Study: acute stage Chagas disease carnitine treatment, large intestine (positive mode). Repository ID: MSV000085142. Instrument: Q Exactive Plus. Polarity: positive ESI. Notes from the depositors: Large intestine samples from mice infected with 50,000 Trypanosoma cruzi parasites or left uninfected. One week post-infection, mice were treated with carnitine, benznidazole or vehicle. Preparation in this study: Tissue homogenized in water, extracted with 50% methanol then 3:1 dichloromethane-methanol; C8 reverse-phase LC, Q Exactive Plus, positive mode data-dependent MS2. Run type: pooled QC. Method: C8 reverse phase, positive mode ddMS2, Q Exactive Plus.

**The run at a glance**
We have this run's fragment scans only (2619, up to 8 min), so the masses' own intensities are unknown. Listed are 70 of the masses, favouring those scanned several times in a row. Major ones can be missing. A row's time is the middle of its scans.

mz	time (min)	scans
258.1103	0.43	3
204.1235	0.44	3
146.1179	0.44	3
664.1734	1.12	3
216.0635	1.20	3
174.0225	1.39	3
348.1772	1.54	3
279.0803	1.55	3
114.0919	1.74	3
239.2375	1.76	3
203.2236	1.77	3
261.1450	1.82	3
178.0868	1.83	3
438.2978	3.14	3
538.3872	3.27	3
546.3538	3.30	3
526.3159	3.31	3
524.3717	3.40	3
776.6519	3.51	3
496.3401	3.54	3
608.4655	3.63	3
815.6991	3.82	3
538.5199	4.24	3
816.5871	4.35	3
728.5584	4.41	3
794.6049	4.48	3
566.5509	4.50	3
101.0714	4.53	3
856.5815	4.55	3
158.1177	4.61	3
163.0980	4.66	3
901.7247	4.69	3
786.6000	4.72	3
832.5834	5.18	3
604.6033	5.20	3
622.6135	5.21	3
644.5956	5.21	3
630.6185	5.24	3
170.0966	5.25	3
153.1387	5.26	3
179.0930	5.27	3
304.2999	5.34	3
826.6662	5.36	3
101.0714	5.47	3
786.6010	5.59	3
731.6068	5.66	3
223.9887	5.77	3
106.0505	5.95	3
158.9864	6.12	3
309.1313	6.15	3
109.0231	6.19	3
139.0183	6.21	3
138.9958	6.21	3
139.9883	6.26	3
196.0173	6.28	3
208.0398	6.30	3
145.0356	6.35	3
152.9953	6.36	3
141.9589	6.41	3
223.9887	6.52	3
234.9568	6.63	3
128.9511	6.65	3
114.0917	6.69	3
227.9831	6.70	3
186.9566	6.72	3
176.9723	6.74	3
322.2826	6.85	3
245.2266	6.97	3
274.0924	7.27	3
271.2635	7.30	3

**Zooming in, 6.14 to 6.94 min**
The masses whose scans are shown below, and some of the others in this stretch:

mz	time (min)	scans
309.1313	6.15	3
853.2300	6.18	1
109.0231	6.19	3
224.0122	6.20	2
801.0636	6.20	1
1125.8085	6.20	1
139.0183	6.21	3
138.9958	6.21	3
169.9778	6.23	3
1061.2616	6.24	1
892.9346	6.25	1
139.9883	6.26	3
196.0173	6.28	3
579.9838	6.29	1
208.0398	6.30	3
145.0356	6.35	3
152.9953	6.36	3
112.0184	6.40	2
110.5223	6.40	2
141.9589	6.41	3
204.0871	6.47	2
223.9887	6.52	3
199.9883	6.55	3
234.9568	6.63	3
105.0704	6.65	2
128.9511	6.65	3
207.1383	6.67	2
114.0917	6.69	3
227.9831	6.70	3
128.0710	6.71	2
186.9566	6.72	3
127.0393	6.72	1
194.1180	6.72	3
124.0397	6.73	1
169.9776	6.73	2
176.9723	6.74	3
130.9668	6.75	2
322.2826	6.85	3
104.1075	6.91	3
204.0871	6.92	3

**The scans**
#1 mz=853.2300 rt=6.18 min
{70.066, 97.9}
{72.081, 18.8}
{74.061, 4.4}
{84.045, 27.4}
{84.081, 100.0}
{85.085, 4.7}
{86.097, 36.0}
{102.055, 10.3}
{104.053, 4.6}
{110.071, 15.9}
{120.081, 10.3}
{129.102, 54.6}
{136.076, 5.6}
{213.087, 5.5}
Fragments with one fitting formula: 120.081 C8H10N+, 110.071 C5H8N3+, 102.055 C4H8NO2+, 86.097 C5H12N+, 84.081 C5H10N+, 84.045 C4H6NO+, 72.081 C4H10N+, 70.066 C4H8N+. Commonly read as 110.071 (histidine immonium), 86.097 (leucine or isoleucine immonium), 84.081 (lysine or pipecolate immonium), though other structures fit.

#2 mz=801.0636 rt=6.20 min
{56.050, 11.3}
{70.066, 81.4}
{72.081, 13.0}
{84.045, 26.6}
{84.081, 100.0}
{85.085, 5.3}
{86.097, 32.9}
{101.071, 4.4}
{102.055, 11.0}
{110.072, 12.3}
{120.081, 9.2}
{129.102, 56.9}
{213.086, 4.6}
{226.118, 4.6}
Fragments with one fitting formula: 120.081 C8H10N+, 110.072 C5H8N3+, 102.055 C4H8NO2+, 86.097 C5H12N+, 84.081 C5H10N+, 84.045 C4H6NO+, 72.081 C4H10N+, 70.066 C4H8N+, 56.050 C3H6N+. Commonly read as 86.097 (leucine or isoleucine immonium), 84.081 (lysine or pipecolate immonium), 84.045 (glutamate or glutamine fragment), though other structures fit.

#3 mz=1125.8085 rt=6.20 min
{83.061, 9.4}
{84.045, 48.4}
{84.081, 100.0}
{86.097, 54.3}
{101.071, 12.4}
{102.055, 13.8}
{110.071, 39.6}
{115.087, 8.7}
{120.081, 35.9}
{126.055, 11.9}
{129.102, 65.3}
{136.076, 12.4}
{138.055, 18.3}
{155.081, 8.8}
Fragments with one fitting formula: 120.081 C8H10N+, 115.087 C5H11N2O+, 110.071 C5H8N3+, 102.055 C4H8NO2+, 101.071 C4H9N2O+, 86.097 C5H12N+, 84.081 C5H10N+, 84.045 C4H6NO+, 83.061 C4H7N2+. Commonly read as 120.081 (phenylalanine immonium), 110.071 (histidine immonium), 86.097 (leucine or isoleucine immonium), though other structures fit.

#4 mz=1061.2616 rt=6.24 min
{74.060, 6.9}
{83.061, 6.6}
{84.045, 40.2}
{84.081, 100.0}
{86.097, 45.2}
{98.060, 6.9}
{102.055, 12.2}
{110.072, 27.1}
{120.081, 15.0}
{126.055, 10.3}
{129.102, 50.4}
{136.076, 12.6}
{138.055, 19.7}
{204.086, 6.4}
Fragments with one fitting formula: 136.076 C8H10NO+, 120.081 C8H10N+, 110.072 C5H8N3+, 102.055 C4H8NO2+, 98.060 C5H8NO+, 86.097 C5H12N+, 84.081 C5H10N+, 84.045 C4H6NO+, 83.061 C4H7N2+, 74.060 C3H8NO+. Commonly read as 120.081 (phenylalanine immonium), 110.072 (histidine immonium), 86.097 (leucine or isoleucine immonium), though other structures fit.

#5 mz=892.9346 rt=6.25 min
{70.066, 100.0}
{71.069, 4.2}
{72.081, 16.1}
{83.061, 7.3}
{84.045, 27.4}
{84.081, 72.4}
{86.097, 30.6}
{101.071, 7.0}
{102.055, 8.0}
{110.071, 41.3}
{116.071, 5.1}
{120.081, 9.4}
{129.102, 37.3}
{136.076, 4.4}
Fragments with one fitting formula: 120.081 C8H10N+, 116.071 C5H10NO2+, 110.071 C5H8N3+, 102.055 C4H8NO2+, 101.071 C4H9N2O+, 86.097 C5H12N+, 84.081 C5H10N+, 84.045 C4H6NO+, 83.061 C4H7N2+, 72.081 C4H10N+, 70.066 C4H8N+. Commonly read as 110.071 (histidine immonium), 86.097 (leucine or isoleucine immonium), 84.081 (lysine or pipecolate immonium), though other structures fit.

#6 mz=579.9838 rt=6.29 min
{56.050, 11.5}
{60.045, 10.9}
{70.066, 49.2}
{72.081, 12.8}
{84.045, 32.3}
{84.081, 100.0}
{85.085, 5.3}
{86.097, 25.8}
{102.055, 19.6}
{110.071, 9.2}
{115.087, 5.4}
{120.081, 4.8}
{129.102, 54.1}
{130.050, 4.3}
Fragments with one fitting formula: 115.087 C5H11N2O+, 110.071 C5H8N3+, 102.055 C4H8NO2+, 86.097 C5H12N+, 84.081 C5H10N+, 84.045 C4H6NO+, 72.081 C4H10N+, 70.066 C4H8N+, 60.045 C2H6NO+, 56.050 C3H6N+. Commonly read as 86.097 (leucine or isoleucine immonium), 84.081 (lysine or pipecolate immonium), 84.045 (glutamate or glutamine fragment), though other structures fit.

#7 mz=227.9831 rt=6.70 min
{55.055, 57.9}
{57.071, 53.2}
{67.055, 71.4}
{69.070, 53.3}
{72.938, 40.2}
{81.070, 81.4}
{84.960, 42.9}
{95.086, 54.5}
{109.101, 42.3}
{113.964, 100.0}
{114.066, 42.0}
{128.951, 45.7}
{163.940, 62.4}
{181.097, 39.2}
Probably not a sample metabolite as such: iron adduct ion, FeC6H8N2O4+. A better scan would help confirm this.

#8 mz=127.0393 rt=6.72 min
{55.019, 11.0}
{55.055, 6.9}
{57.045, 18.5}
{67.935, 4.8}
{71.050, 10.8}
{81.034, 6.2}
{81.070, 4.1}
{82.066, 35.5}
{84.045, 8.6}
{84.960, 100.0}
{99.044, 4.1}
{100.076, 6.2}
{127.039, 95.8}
Ion formula C6H7O3+; adduct and structure open. Another ion of the same compound would help confirm this. Much of the strong signal is not assigned to this ion.

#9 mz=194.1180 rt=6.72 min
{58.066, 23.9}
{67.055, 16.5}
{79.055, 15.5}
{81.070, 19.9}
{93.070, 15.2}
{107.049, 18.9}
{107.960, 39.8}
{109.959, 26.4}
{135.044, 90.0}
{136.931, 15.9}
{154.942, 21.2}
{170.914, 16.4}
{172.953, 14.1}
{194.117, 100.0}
Ion C11H16NO2+, likely [M+H]+ of C11H15NO2; structure open.
Ranked candidates for C11H15NO2 [M+H]+:
  0.05 CNC(C)Cc1cccc(C(=O)O)c1 (in silico)
  0.05 1,3-Benzodioxolylbutanamine, CCC(N)Cc1ccc2c(c1)OCO2
  0.03 4-(furan-3-yl)-3,5,5-trimethylpyrrolidin-2-one, CC1C(=O)NC(C)(C)C1c1ccoc1
  0.87 not listed
Annotated peaks:
  m/z 58.066 C3H8N+
  m/z 67.055 C5H7+
  m/z 79.055 C6H7+
  m/z 81.070 C6H9+
  m/z 93.070 C7H9+
  m/z 107.049 C7H7O+ (C4H9NO lost)
  m/z 135.044 C8H7O2+ (C3H9N lost)
  m/z 194.117 precursor

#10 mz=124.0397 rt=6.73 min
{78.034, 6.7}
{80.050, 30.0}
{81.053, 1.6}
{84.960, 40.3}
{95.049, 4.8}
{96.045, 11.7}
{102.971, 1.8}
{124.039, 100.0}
Ion formula C6H6NO2+; adduct and structure open. Class: Pyridines and derivatives.
Annotated peaks:
  m/z 78.034 C5H4N+ (CH2O2 lost)
  m/z 80.050 C5H6N+ (CO2 lost)
  m/z 96.045 C5H6NO+ (CO lost)
  m/z 124.039 precursor

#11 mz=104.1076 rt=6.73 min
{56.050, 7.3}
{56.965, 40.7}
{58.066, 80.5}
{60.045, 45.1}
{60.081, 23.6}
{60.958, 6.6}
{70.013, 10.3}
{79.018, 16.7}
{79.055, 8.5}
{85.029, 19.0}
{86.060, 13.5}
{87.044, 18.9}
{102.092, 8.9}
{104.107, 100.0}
Best ion formula, uncertain: C5H14NO+.
Annotated peaks:
  m/z 56.050 C3H6N+
  m/z 58.066 C3H8N+ (C2H6O lost)
  m/z 60.045 C2H6NO+ (C3H8 lost)
  m/z 60.081 C3H10N+ (C2H4O lost)
  m/z 104.107 precursor

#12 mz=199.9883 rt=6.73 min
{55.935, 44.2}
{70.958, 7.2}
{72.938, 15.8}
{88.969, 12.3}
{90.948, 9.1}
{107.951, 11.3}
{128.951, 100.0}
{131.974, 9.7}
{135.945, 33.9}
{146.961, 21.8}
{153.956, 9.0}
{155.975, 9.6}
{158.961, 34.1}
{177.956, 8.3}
Likely inorganic or metal-containing ion.

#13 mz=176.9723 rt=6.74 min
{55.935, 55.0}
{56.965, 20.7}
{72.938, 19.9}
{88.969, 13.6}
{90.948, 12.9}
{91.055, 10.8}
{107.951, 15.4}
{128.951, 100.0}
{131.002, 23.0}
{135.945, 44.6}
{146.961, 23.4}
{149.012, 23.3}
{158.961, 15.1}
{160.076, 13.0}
Likely inorganic or metal-containing ion.

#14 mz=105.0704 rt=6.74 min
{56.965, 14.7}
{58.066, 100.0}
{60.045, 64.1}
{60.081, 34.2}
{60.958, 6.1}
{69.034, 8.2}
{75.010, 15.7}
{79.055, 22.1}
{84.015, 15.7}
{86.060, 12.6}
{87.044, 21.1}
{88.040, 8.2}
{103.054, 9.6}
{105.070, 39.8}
Best ion formula, uncertain: C8H9+. Possibly formed in the source. Much of the strong signal is not assigned to this ion.

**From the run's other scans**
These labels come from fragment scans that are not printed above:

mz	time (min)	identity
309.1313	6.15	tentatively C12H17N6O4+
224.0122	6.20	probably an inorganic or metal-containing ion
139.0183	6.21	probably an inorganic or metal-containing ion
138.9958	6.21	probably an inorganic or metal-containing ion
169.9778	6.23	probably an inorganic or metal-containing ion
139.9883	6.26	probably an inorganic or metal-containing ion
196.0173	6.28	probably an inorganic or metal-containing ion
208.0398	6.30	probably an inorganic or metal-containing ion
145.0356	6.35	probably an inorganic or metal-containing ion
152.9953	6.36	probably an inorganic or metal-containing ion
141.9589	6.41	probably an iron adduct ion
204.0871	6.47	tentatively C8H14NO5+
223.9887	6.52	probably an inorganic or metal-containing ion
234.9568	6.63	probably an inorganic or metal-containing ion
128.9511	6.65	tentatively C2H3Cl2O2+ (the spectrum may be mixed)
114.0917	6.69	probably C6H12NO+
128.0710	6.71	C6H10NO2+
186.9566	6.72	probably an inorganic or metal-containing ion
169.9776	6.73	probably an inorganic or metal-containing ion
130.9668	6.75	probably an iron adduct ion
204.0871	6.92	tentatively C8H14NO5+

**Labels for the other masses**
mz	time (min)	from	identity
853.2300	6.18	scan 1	unlabelled
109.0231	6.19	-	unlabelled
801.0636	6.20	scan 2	unlabelled
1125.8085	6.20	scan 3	unlabelled
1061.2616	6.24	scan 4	unlabelled
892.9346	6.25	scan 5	unlabelled
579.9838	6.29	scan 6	unlabelled
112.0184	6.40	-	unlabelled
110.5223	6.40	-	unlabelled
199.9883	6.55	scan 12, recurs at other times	probably an inorganic or metal-containing ion (perhaps background, or a peak's tail)
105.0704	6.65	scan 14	tentatively C8H9+ (the spectrum may be mixed)
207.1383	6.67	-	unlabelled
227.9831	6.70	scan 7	probably an iron adduct ion
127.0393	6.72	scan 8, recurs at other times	probably C6H7O3+ (the spectrum may be mixed) (perhaps background, or a peak's tail)
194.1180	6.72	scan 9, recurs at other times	probably C11H15NO2 [M+H]+ (perhaps background, or a peak's tail)
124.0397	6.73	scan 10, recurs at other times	C6H6NO2+ (perhaps background, or a peak's tail)
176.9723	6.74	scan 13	probably an inorganic or metal-containing ion
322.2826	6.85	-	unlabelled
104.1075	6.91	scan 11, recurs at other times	tentatively C5H14NO+ (perhaps background, or a peak's tail)